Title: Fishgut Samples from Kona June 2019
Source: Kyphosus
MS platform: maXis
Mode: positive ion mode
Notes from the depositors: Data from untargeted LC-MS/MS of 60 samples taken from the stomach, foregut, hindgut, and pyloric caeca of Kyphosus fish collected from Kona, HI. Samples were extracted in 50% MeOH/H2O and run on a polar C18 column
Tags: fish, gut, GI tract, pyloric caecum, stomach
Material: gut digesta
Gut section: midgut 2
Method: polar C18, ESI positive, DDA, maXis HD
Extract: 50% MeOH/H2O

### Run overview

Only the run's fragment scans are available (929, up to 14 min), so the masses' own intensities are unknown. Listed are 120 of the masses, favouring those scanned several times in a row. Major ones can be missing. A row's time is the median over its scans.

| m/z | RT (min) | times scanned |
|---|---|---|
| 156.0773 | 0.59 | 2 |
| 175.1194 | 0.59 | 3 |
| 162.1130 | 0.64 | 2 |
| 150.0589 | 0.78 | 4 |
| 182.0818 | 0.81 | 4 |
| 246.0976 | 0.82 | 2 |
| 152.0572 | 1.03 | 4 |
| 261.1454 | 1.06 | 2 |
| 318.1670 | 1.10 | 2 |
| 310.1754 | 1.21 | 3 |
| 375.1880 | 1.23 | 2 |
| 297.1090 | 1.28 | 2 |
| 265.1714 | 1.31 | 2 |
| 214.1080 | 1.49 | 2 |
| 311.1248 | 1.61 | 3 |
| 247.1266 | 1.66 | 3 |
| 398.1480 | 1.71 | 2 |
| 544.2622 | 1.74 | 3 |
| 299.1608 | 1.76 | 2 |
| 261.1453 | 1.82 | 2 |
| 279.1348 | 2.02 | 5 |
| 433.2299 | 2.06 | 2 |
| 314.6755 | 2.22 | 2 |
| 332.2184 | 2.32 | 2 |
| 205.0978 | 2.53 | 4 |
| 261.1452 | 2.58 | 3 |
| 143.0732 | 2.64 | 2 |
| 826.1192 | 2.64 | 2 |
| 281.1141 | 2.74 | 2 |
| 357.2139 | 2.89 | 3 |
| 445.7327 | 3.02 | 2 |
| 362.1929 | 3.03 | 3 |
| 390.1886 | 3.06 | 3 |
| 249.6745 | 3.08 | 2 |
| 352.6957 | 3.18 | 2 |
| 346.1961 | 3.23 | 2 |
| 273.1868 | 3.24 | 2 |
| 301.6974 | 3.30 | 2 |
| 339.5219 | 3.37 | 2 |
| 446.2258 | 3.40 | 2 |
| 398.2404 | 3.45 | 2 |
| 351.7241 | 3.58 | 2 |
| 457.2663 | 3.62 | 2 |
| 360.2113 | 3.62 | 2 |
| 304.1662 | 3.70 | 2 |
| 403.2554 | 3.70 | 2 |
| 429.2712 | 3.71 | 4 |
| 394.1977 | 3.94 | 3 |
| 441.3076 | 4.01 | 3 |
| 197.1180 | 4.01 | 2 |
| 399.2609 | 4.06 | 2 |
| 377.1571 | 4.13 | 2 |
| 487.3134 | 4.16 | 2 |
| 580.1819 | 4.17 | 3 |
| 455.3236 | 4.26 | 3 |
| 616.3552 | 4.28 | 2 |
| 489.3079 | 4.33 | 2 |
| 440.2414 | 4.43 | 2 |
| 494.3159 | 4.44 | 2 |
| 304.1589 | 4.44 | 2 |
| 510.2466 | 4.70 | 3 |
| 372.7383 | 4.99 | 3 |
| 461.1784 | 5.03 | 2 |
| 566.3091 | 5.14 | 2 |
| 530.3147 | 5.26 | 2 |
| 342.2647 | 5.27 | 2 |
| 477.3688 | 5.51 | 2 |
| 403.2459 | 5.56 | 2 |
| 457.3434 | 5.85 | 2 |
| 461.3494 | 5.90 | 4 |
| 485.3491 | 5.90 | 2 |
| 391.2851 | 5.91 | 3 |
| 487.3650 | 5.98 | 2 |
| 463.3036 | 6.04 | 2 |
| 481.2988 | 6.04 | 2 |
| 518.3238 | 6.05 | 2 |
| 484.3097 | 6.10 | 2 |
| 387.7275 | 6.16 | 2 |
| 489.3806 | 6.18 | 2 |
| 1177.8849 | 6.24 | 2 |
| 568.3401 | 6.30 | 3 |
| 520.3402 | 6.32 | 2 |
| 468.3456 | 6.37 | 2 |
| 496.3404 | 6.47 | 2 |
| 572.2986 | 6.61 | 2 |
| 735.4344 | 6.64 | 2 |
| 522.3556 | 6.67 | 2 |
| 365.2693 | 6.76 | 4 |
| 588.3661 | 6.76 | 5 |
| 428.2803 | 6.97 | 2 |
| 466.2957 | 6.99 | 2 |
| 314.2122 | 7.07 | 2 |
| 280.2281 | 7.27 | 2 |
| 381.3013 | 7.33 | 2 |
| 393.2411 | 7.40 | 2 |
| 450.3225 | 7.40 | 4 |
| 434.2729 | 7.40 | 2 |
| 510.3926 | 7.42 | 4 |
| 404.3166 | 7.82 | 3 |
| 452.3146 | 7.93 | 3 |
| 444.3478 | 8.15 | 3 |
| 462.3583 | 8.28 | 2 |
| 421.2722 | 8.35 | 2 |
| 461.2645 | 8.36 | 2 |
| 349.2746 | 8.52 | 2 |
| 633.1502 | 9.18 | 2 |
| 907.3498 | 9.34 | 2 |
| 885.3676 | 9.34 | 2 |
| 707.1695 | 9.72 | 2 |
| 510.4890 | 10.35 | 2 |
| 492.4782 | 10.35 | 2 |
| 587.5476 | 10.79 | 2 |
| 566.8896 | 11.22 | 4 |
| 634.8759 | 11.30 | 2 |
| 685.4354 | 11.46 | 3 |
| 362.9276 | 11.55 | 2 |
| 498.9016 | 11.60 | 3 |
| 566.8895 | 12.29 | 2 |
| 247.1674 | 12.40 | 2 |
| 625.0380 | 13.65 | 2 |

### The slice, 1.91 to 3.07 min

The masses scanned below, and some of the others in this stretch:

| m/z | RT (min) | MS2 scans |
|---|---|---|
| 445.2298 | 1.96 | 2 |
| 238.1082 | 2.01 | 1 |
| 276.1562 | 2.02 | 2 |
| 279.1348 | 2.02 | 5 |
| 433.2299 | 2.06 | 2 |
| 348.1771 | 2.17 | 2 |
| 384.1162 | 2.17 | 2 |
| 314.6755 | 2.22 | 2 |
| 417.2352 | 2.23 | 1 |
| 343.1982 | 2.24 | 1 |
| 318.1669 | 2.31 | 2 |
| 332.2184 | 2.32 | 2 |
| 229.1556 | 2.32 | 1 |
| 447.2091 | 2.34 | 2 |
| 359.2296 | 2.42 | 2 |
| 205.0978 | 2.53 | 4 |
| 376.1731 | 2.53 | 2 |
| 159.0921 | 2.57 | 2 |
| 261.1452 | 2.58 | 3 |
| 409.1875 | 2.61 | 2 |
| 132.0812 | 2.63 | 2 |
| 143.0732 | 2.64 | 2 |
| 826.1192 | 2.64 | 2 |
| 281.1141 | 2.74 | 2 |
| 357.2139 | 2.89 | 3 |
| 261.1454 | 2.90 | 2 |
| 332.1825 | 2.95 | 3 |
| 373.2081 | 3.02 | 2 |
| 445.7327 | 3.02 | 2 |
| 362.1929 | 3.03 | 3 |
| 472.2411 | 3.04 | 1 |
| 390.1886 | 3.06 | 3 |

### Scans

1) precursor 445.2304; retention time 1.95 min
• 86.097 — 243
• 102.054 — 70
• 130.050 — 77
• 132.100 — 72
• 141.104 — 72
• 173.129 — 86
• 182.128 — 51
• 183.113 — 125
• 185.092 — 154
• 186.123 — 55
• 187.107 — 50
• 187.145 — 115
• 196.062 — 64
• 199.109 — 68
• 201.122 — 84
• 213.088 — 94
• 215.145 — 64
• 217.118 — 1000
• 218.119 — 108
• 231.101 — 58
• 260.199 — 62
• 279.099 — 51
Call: C19H33N4O8+; most likely C19H32N4O8 as [M+H]+. No structure assigned. A better scan would help confirm this.
Assigned peaks:
  260.199: C12H26N3O3+
  217.118: C9H17N2O4+
  215.145: C15H19O+
  213.088: C9H13N2O4+
  199.109: C9H15N2O3+
  196.062: C9H10NO4+
  187.145: C9H19N2O2+
  185.092: C8H13N2O3+
  183.113: C9H15N2O2+
  173.129: C8H17N2O2+
  130.050: C5H8NO3+
  86.097: C5H12N+

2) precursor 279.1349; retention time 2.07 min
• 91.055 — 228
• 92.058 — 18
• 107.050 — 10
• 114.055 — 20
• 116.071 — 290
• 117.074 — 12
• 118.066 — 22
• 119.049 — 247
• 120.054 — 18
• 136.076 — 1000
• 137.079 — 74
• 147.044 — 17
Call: [M+H]+, C14H18N2O4, NC(Cc1ccc(O)cc1)C(=O)N1CCCC1C(=O)O, tyrosyl-proline [level 2].
Assigned peaks:
  147.044: C9H7O2+
  136.076: C8H10NO+ tyrosine immonium
  119.049: C8H7O+
  118.066: C8H8N+
  116.071: C5H10NO2+ (piece *N1CCCC1C(=O)O)
  114.055: C5H8NO2+ (piece *N1CCCC1C(=O)O)
  91.055: C7H7+ benzyl/tropylium

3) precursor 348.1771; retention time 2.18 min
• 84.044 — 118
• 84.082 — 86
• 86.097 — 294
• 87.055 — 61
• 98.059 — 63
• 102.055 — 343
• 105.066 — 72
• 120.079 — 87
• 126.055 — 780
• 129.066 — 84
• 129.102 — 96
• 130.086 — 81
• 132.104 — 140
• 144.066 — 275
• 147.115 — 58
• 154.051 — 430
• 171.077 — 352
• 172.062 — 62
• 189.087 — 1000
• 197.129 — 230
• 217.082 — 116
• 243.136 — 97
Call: C14H26N3O7+; most likely C14H25N3O7 as [M+H]+. No structure assigned.
Candidates for C14H25N3O7 [M+H]+, with the chance of each:
  Ser-Glu-Leu, CC(C)CC(NC(=O)C(CCC(=O)O)NC(=O)C(N)CO)C(=O)O (12%)
  Ser-Glu-Ile, CCC(C)C(NC(=O)C(CCC(=O)O)NC(=O)C(N)CO)C(=O)O (10%)
  none of these (78%)
Assigned peaks:
  243.136: C11H19N2O4+
  217.082: C8H13N2O5+
  197.129: C10H17N2O2+
  189.087: C7H13N2O4+
  172.062: C7H10NO4+
  171.077: C7H11N2O3+
  154.051: C7H8NO3+
  144.066: C6H10NO3+
  130.086: C6H12NO2+
  129.102: C6H13N2O+
  129.066: C5H9N2O2+
  126.055: C6H8NO2+
  105.066: C3H9N2O2+
  102.055: C4H8NO2+
  98.059: C5H8NO+
  87.055: C3H7N2O+
  86.097: C5H12N+
  84.044: C4H6NO+

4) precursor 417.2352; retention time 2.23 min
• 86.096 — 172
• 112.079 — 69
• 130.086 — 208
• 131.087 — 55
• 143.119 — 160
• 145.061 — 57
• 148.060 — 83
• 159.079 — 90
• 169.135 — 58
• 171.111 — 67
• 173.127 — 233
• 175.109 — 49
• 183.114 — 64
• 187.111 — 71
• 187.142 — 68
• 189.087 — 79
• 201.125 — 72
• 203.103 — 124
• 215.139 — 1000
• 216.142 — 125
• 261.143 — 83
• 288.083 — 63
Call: Fragments with one fitting formula: 169.135 C9H17N2O+, 145.061 C5H9N2O3+, 143.119 C7H15N2O+, 86.096 C5H12N+. Commonly read as 86.096 (leucine or isoleucine immonium), though other structures fit. No confident formula. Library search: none.

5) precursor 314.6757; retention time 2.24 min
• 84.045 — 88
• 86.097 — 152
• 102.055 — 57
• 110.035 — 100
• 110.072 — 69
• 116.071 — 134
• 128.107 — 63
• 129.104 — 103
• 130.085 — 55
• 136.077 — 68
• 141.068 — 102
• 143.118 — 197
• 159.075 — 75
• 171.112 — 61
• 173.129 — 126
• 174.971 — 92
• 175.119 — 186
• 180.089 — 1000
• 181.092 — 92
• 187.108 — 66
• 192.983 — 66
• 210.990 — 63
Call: Fragments with one fitting formula: 110.072 C5H8N3+, 110.035 C4H4N3O+, 102.055 C4H8NO2+, 86.097 C5H12N+, 84.045 C4H6NO+. Commonly read as 86.097 (leucine or isoleucine immonium), though other structures fit. No confident formula. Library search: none.

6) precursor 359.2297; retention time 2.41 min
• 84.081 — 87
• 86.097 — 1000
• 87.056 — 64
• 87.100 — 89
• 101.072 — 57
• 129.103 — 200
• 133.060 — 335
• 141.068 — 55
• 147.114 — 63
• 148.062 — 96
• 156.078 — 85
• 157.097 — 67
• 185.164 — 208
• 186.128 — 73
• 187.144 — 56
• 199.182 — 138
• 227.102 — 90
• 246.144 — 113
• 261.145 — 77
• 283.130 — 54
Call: C16H31N4O5+; most likely C16H30N4O5 as [M+H]+. No structure assigned. Class: Polypeptides.
Candidates for C16H30N4O5 [M+H]+, with the chance of each:
  Ile-Leu-Asn, CCC(C)C(N)C(=O)NC(CC(C)C)C(=O)NC(CC(N)=O)C(=O)O (10%)
  Leu-Leu-Asn, CC(C)CC(N)C(=O)NC(CC(C)C)C(=O)NC(CC(N)=O)C(=O)O (6%)
  Leu-Ile-Asn, CCC(C)C(NC(=O)C(N)CC(C)C)C(=O)NC(CC(N)=O)C(=O)O (5%)
  Ile-Ile-Asn, CCC(C)C(N)C(=O)NC(C(=O)NC(CC(N)=O)C(=O)O)C(C)CC (5%)
  none of these (74%)
Assigned peaks:
  261.145: C11H21N2O5+ loss of C5H10N2
  227.102: C10H15N2O4+
  199.182: C11H23N2O+
  186.128: C13H16N+
  147.114: C6H15N2O2+
  133.060: C4H9N2O3+
  129.103: C6H13N2O+
  101.072: C4H9N2O+
  87.056: C3H7N2O+
  86.097: C5H12N+
  84.081: C5H10N+

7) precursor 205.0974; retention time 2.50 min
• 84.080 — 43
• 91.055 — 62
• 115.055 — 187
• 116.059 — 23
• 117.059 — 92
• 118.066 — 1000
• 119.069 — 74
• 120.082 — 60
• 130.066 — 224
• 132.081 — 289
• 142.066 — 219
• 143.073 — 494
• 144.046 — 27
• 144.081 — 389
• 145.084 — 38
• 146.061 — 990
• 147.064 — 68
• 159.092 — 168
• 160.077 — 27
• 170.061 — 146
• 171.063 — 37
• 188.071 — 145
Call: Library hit: Tryptophan; C11H12N2O2; [M+H]+; OC(=O)C(N)Cc1c[nH]c2ccccc12.
Assigned peaks:
  188.071: C11H10NO2+ loss of NH3
  170.061: C11H8NO+ loss of H2O + NH3
  159.092: C10H11N2+ tryptophan immonium
  146.061: C9H8NO+ loss of C2H5NO
  144.081: C10H10N+ loss of CH3NO2
  143.073: C10H9N+•
  142.066: C10H8N+ loss of CH5NO2
  132.081: C9H10N+ (piece *Cc1c[nH]c2ccccc12)
  130.066: C9H8N+ indolylmethyl (quinolinium)
  118.066: C8H8N+ (piece *c1c[nH]c2ccccc12)
  115.055: C9H7+ loss of C2H6N2O2
  91.055: C7H7+

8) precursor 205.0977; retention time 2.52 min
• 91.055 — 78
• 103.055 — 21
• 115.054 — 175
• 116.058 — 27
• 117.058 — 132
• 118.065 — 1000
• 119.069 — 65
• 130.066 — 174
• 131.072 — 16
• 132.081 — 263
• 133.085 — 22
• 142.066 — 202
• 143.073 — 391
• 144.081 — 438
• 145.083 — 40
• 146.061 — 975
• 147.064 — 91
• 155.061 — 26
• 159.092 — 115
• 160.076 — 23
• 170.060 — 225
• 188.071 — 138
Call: [M+H]+ of Tryptophan (C11H12N2O2); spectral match. NC(Cc1c[nH]c2ccccc12)C(=O)O.
Assigned peaks:
  188.071: C11H10NO2+ loss of NH3
  170.060: C11H8NO+ loss of H2O + NH3
  159.092: C10H11N2+ tryptophan immonium
  146.061: C9H8NO+ loss of C2H5NO
  144.081: C10H10N+ loss of CH3NO2
  143.073: C10H9N+•
  142.066: C10H8N+ loss of CH5NO2
  132.081: C9H10N+ (piece *Cc1c[nH]c2ccccc12)
  130.066: C9H8N+ indolylmethyl (quinolinium)
  118.065: C8H8N+ (piece *c1c[nH]c2ccccc12)
  117.058: C8H7N+•
  115.054: C9H7+ loss of C2H6N2O2
  91.055: C7H7+

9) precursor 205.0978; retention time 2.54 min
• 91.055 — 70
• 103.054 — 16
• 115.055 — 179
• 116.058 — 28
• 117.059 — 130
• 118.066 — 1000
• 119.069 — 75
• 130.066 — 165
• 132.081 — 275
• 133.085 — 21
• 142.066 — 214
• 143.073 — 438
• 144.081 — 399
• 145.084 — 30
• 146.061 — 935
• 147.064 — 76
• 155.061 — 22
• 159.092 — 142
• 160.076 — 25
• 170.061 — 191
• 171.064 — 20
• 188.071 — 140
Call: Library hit: Tryptophan; C11H12N2O2; [M+H]+; O=C(O)C(N)Cc1c[nH]c2ccccc12.
Assigned peaks:
  188.071: C11H10NO2+ loss of NH3
  170.061: C11H8NO+ loss of H2O + NH3
  159.092: C10H11N2+ tryptophan immonium
  146.061: C9H8NO+ loss of C2H5NO
  144.081: C10H10N+ loss of CH3NO2
  143.073: C10H9N+•
  142.066: C10H8N+ loss of CH5NO2
  132.081: C9H10N+ (piece *Cc1c[nH]c2ccccc12)
  130.066: C9H8N+ indolylmethyl (quinolinium)
  118.066: C8H8N+ (piece *c1c[nH]c2ccccc12)
  115.055: C9H7+ loss of C2H6N2O2
  91.055: C7H7+

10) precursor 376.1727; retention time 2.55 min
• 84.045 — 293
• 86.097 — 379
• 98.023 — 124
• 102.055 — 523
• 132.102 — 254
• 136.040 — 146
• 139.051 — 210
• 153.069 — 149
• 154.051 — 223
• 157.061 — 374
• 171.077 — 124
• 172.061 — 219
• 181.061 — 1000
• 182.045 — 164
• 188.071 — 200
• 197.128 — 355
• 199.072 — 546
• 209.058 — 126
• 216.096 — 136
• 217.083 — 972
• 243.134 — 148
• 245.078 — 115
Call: C15H26N3O8+; most likely C15H25N3O8 as [M+H]+. No structure assigned. Class: Polypeptides.
Candidates for C15H25N3O8 [M+H]+, with the chance of each:
  Asp-Glu-Leu, CC(C)CC(NC(=O)C(CCC(=O)O)NC(=O)C(N)CC(=O)O)C(=O)O (10%)
  Asp-Glu-Ile, CCC(C)C(NC(=O)C(CCC(=O)O)NC(=O)C(N)CC(=O)O)C(=O)O (7%)
  Glu-Asp-Ile, CCC(C)C(NC(=O)C(CC(=O)O)NC(=O)C(N)CCC(=O)O)C(=O)O (4%)
  none of these (79%)
Assigned peaks:
  245.078: C9H13N2O6+
  243.134: C11H19N2O4+
  217.083: C8H13N2O5+
  199.072: C8H11N2O4+
  197.128: C10H17N2O2+
  188.071: C11H10NO2+
  182.045: C8H8NO4+
  181.061: C8H9N2O3+
  172.061: C7H10NO4+
  171.077: C7H11N2O3+
  157.061: C6H9N2O3+
  154.051: C7H8NO3+
  139.051: C6H7N2O2+
  136.040: C7H6NO2+
  132.102: C6H14NO2+
  102.055: C4H8NO2+
  86.097: C5H12N+
  84.045: C4H6NO+

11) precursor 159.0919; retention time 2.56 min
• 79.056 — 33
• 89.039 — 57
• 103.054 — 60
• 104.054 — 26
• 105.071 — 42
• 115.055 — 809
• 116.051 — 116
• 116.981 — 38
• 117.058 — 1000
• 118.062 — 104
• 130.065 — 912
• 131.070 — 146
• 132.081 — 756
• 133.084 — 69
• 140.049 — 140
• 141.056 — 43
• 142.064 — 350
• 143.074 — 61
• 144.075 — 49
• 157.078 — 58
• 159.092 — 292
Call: C10H11N2+; most likely C10H10N2 as [M+H]+. No structure assigned. Class: Indoles and derivatives.
Candidates for C10H10N2 [M+H]+, with the chance of each:
  1,2,3,4-tetrahydropyrrolo[2,3-b]indole, c1ccc2c3c([nH]c2c1)NCC3 (39%)
  3-(aziridin-2-yl)-1H-indole, c1ccc2c(C3CN3)c[nH]c2c1 (10%)
  2-(1H-indol-3-yl)ethanimine, N=CCc1c[nH]c2ccccc12 (6%)
  none of these (45%)
Assigned peaks:
  159.092: C10H11N2+ precursor
  132.081: C9H10N+ loss of HCN
  130.065: C9H8N+ loss of CH3N
  117.058: C8H7N+•
  115.055: C9H7+ loss of CH4N2
  105.071: C8H9+ loss of C2H2N2
  103.054: C8H7+ loss of C2H4N2
  89.039: C7H5+ loss of C3H6N2

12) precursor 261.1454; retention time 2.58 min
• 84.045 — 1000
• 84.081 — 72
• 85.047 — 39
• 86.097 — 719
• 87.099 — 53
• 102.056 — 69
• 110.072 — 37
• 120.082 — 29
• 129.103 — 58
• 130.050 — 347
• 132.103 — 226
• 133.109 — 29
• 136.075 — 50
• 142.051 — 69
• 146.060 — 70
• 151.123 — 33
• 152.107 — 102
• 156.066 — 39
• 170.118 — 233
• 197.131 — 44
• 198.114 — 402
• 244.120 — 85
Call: Tentative: gamma-Glutamylleucine (C11H20N2O5, [M+H]+), CC(C)CC(NC(=O)CCC(N)C(=O)O)C(=O)O, or a close isomer.
Assigned peaks:
  198.114: C10H16NO3+ loss of CH5NO2
  170.118: C9H16NO2+ loss of C2H5NO3
  152.107: C9H14NO+
  142.051: C6H8NO3+
  132.103: C6H14NO2+
  130.050: C5H8NO3+
  86.097: C5H12N+
  84.045: C4H6NO+

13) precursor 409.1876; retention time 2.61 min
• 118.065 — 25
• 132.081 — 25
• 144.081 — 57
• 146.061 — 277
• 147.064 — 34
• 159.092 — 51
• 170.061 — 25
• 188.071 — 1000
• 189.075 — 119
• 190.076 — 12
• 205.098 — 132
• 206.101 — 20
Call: Ion formula C22H25N4O4+; adduct and structure open. Class: Indoles and derivatives.
Assigned peaks:
  205.098: C11H13N2O2+
  188.071: C11H10NO2+
  159.092: C10H11N2+
  146.061: C9H8NO+
  144.081: C10H10N+

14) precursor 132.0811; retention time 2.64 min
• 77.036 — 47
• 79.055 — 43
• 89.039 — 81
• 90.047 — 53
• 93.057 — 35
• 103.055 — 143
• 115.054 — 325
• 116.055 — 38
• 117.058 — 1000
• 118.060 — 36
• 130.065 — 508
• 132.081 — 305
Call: Ion formula C9H10N+; adduct and structure open.
Assigned peaks:
  132.081: C9H10N+ precursor
  117.058: C8H7N+•
  115.054: C9H7+ loss of NH3
  103.055: C8H7+ loss of CH3N
  89.039: C7H5+ loss of C2H5N
  79.055: C6H7+ loss of C3H3N

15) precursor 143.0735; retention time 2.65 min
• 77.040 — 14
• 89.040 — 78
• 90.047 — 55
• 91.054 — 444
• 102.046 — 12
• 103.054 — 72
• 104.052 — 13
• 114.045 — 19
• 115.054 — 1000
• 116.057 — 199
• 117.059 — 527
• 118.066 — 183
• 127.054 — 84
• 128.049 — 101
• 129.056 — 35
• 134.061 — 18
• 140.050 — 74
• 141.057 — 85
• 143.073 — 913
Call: Fragments with one fitting formula: 128.049 C9H6N+, 127.054 C10H7+, 115.054 C9H7+, 103.054 C8H7+, 89.040 C7H5+. No confident formula. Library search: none.

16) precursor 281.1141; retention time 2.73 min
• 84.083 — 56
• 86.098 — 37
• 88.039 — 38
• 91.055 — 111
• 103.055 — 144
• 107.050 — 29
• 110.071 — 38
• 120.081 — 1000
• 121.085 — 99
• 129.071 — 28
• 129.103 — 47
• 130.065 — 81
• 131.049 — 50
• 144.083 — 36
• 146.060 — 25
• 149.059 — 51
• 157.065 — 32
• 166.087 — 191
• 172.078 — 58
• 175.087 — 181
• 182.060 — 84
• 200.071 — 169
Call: Formula C13H16N2O5, ion [M+H]+. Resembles Asp-Phe (NC(CC(=O)O)C(=O)NC(Cc1ccccc1)C(=O)O) but not peak for peak; possibly an isomer.
Assigned peaks:
  200.071: C12H10NO2+
  182.060: C12H8NO+
  175.087: C10H11N2O+
  166.087: C9H12NO2+
  157.065: C11H9O+
  149.059: C9H9O2+
  131.049: C9H7O+
  130.065: C9H8N+
  129.071: C10H9+
  120.081: C8H10N+
  107.050: C7H7O+
  103.055: C8H7+
  91.055: C7H7+
  88.039: C3H6NO2+

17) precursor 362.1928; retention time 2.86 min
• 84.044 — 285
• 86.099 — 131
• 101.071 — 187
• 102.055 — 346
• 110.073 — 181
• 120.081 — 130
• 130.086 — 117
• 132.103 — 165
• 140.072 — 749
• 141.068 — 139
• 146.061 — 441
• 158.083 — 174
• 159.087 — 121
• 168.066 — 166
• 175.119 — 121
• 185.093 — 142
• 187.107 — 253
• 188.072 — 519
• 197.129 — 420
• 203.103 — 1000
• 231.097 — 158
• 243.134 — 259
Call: C15H28N3O7+; most likely C15H27N3O7 as [M+H]+. No structure assigned.
Assigned peaks:
  243.134: C11H19N2O4+
  203.103: C8H15N2O4+
  197.129: C10H17N2O2+
  188.072: C11H10NO2+
  185.093: C8H13N2O3+
  168.066: C8H10NO3+
  146.061: C9H8NO+
  140.072: C7H10NO2+
  132.103: C6H14NO2+
  130.086: C6H12NO2+
  120.081: C8H10N+
  102.055: C4H8NO2+
  101.071: C4H9N2O+
  84.044: C4H6NO+

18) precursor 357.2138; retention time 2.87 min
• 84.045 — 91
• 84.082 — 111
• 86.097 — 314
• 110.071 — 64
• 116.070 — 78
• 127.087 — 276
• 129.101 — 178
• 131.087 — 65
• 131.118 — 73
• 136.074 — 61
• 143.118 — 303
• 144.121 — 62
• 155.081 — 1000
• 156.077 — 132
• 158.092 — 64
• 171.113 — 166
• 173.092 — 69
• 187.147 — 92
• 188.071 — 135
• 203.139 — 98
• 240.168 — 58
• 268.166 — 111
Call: C16H29N4O5+; most likely C16H28N4O5 as [M+H]+. No structure assigned.
Candidates for C16H28N4O5 [M+H]+, with the chance of each:
  CC(C)CC(NC(=O)CNC(=O)C1CCCN1)C(=O)NC(C)C(=O)O (in silico) (9%)
  CCC(C)C(NC(=O)CNC(=O)C1CCCN1)C(=O)NC(C)C(=O)O (in silico) (8%)
  none of these (83%)
Assigned peaks:
  268.166: C13H22N3O3+ loss of C3H7NO2
  203.139: C9H19N2O3+
  188.071: C11H10NO2+
  173.092: C7H13N2O3+
  171.113: C8H15N2O2+
  158.092: C6H12N3O2+
  156.077: C6H10N3O2+
  155.081: C7H11N2O2+
  143.118: C7H15N2O+
  131.118: C6H15N2O+
  127.087: C6H11N2O+
  110.071: C5H8N3+
  86.097: C5H12N+
  84.045: C4H6NO+

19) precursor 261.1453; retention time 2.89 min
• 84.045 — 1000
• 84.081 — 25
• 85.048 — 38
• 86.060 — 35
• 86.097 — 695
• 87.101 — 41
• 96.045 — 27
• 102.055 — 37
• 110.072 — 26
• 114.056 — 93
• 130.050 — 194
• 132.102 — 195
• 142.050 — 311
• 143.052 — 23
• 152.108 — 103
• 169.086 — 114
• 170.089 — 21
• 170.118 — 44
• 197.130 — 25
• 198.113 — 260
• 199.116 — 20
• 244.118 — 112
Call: gamma-Glutamylleucine, CC(C)CC(NC(=O)CCC(N)C(=O)O)C(=O)O or a close isomer (C11H20N2O5, [M+H]+). Class: Carboxylic acids and derivatives.
Candidates for C11H20N2O5 [M+H]+, with the chance of each:
  gamma-Glutamylleucine, CC(C)CC(NC(=O)CCC(N)C(=O)O)C(=O)O (48%)
  gamma-Glu-Ile, CCC(C)C(NC(=O)CCC(N)C(=O)O)C(=O)O (5%)
  CC(C)CC(NC(CCC(N)=O)C(=O)O)C(=O)O (4%)
  Glu-Leu, CC(C)CC(NC(=O)C(N)CCC(=O)O)C(=O)O (3%)
  none of these (40%)
Assigned peaks:
  244.118: C11H18NO5+ loss of NH3
  198.113: C10H16NO3+ loss of CH5NO2
  170.118: C9H16NO2+ loss of C2H5NO3
  169.086: C9H13O3+ loss of C2H8N2O2
  152.108: C9H14NO+
  142.050: C6H8NO3+
  132.102: C6H14NO2+
  130.050: C5H8NO3+
  114.056: C5H8NO2+
  86.097: C5H12N+
  84.045: C4H6NO+

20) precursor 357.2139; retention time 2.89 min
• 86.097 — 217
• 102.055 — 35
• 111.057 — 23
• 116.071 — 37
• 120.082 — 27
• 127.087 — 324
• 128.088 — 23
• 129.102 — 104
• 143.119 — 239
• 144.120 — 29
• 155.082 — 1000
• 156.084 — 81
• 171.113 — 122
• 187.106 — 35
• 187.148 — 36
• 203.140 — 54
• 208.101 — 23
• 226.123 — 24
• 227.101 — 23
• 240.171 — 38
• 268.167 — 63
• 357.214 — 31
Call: C16H29N4O5+; most likely C16H28N4O5 as [M+H]+. No structure assigned.
Candidates for C16H28N4O5 [M+H]+, with the chance of each:
  CC(C)CC(NC(=O)CNC(=O)C1CCCN1)C(=O)NC(C)C(=O)O (in silico) (9%)
  CCC(C)C(NC(=O)CNC(=O)C1CCCN1)C(=O)NC(C)C(=O)O (in silico) (8%)
  none of these (83%)
Assigned peaks:
  357.214: C16H29N4O5+ precursor
  268.167: C13H22N3O3+ loss of C3H7NO2
  203.140: C9H19N2O3+
  171.113: C8H15N2O2+
  155.082: C7H11N2O2+
  143.119: C7H15N2O+
  129.102: C6H13N2O+
  127.087: C6H11N2O+
  86.097: C5H12N+

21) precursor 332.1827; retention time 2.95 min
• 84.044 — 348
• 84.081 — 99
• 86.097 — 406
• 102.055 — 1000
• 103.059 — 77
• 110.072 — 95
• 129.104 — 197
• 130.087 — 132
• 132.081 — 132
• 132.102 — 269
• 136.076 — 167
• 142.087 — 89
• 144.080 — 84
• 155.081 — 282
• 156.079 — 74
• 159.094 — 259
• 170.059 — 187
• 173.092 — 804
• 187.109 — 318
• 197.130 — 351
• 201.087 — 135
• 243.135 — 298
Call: C14H26N3O6+; most likely C14H25N3O6 as [M+H]+. No structure assigned.
Candidates for C14H25N3O6 [M+H]+, with the chance of each:
  Glu-Ala-Ile, CCC(C)C(NC(=O)C(C)NC(=O)C(N)CCC(=O)O)C(=O)O (8%)
  Glu-Ala-Leu, CC(C)CC(NC(=O)C(C)NC(=O)C(N)CCC(=O)O)C(=O)O (3%)
  none of these (89%)
Assigned peaks:
  243.135: C11H19N2O4+ loss of C3H7NO2
  201.087: C8H13N2O4+
  197.130: C10H17N2O2+
  187.109: C8H15N2O3+
  173.092: C7H13N2O3+
  155.081: C7H11N2O2+
  144.080: C10H10N+
  142.087: C7H12NO2+
  136.076: C8H10NO+
  132.102: C6H14NO2+
  132.081: C9H10N+
  130.087: C6H12NO2+
  110.072: C5H8N3+
  102.055: C4H8NO2+
  86.097: C5H12N+
  84.081: C5H10N+
  84.044: C4H6NO+

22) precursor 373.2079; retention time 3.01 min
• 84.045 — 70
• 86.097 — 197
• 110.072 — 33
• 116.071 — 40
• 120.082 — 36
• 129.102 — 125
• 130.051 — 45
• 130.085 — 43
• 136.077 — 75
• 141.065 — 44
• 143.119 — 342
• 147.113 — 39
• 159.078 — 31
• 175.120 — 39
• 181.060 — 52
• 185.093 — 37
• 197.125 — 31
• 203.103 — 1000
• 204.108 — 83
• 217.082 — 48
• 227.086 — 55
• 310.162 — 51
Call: Ion formula probably C16H29N4O6+. Another ion of the same compound would help confirm this.
Assigned peaks:
  217.082: C8H13N2O5+
  203.103: C8H15N2O4+
  143.119: C7H15N2O+
  130.051: C5H8NO3+
  129.102: C6H13N2O+
  116.071: C5H10NO2+
  86.097: C5H12N+
  84.045: C4H6NO+

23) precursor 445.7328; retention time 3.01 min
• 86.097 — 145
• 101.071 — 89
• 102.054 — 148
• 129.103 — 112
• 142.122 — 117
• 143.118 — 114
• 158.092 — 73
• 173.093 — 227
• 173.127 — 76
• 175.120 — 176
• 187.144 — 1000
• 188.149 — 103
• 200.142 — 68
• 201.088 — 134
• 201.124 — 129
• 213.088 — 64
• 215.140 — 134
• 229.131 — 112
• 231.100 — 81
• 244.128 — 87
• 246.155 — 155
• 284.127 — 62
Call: Fragments with one fitting formula: 158.092 C6H12N3O2+, 143.118 C7H15N2O+, 129.103 C6H13N2O+, 101.071 C4H9N2O+, 86.097 C5H12N+. No confident formula. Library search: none.

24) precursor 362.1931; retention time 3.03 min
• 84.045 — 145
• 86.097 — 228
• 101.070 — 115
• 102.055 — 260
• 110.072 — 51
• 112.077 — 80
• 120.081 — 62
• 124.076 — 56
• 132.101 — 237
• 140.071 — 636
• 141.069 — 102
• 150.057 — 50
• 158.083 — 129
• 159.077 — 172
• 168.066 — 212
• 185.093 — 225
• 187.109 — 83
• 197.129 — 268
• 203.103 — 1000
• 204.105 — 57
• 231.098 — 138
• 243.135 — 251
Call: C15H28N3O7+; most likely C15H27N3O7 as [M+H]+. No structure assigned.
Candidates for C15H27N3O7 [M+H]+, with the chance of each:
  Thr-Glu-Leu, CC(C)CC(NC(=O)C(CCC(=O)O)NC(=O)C(N)C(C)O)C(=O)O (16%)
  Thr-Glu-Ile, CCC(C)C(NC(=O)C(CCC(=O)O)NC(=O)C(N)C(C)O)C(=O)O (14%)
  none of these (70%)
Assigned peaks:
  243.135: C11H19N2O4+
  231.098: C9H15N2O5+
  203.103: C8H15N2O4+
  197.129: C10H17N2O2+
  187.109: C8H15N2O3+
  185.093: C8H13N2O3+
  168.066: C8H10NO3+
  159.077: C6H11N2O3+
  158.083: C10H10N2+•
  140.071: C7H10NO2+
  124.076: C7H10NO+
  120.081: C8H10N+
  112.077: C6H10NO+
  110.072: C5H8N3+
  102.055: C4H8NO2+
  101.070: C4H9N2O+
  86.097: C5H12N+
  84.045: C4H6NO+

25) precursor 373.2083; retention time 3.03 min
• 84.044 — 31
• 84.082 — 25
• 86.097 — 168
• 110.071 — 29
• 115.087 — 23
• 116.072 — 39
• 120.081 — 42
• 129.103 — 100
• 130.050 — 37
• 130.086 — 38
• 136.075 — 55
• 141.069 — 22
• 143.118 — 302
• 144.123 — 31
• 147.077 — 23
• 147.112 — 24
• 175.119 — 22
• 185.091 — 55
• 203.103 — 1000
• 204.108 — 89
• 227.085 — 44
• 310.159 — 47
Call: Ion formula C16H29N4O6+; adduct and structure open. Another ion of the same compound would help confirm this.
Assigned peaks:
  203.103: C8H15N2O4+
  143.118: C7H15N2O+
  129.103: C6H13N2O+
  120.081: C8H10N+
  86.097: C5H12N+

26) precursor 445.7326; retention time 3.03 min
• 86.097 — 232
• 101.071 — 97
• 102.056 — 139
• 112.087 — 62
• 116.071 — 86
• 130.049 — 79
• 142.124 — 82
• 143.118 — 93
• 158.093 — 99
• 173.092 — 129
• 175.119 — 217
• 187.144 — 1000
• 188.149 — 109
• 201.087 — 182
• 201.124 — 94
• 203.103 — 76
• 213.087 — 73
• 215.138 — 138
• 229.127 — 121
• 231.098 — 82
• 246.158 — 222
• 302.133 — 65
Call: Fragments with one fitting formula: 173.092 C7H13N2O3+, 158.093 C6H12N3O2+, 142.124 C8H16NO+, 116.071 C5H10NO2+, 112.087 C5H10N3+, 101.071 C4H9N2O+, 86.097 C5H12N+. Commonly read as 86.097 (leucine or isoleucine immonium), though other structures fit. No confident formula. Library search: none.

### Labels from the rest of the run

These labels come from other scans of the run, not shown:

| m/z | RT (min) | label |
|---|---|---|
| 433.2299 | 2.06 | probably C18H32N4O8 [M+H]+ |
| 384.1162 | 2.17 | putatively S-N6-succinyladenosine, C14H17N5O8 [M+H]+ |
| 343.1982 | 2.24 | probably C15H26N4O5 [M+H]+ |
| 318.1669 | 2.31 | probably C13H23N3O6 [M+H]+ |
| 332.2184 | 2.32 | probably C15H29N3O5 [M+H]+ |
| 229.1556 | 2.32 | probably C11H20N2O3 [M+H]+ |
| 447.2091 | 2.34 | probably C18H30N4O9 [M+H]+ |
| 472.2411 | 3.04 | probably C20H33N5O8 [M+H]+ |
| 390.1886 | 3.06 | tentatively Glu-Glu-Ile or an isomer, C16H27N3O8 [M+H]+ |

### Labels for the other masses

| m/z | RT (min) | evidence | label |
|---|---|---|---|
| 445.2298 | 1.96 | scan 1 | probably C19H32N4O8 [M+H]+ |
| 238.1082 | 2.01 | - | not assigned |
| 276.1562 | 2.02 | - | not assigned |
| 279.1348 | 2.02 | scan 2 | putatively tyrosyl-proline, C14H18N2O4 [M+H]+ |
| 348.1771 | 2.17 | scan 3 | probably C14H25N3O7 [M+H]+ |
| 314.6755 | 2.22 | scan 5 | not assigned |
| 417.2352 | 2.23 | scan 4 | not assigned |
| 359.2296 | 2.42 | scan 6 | probably C16H30N4O5 [M+H]+ |
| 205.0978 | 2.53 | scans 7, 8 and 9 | putatively Tryptophan, C11H12N2O2 [M+H]+ |
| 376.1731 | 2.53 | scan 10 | probably C15H25N3O8 [M+H]+ |
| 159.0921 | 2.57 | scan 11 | probably C10H10N2 [M+H]+ |
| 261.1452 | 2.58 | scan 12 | tentatively gamma-Glutamylleucine or an isomer, C11H20N2O5 [M+H]+ |
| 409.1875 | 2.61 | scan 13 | C22H25N4O4+ |
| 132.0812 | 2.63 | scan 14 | C9H10N+ |
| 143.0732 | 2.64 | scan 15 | not assigned |
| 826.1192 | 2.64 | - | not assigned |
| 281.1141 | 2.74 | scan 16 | tentatively Asp-Phe or an isomer, C13H16N2O5 [M+H]+ |
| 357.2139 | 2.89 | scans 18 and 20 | probably C16H28N4O5 [M+H]+ |
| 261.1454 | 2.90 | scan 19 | gamma-Glutamylleucine or an isomer, C11H20N2O5 [M+H]+ |
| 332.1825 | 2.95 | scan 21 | probably C14H25N3O6 [M+H]+ |
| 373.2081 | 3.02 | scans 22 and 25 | tentatively C16H29N4O6+ |
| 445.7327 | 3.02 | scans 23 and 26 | not assigned |
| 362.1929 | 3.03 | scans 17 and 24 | probably C15H27N3O7 [M+H]+ |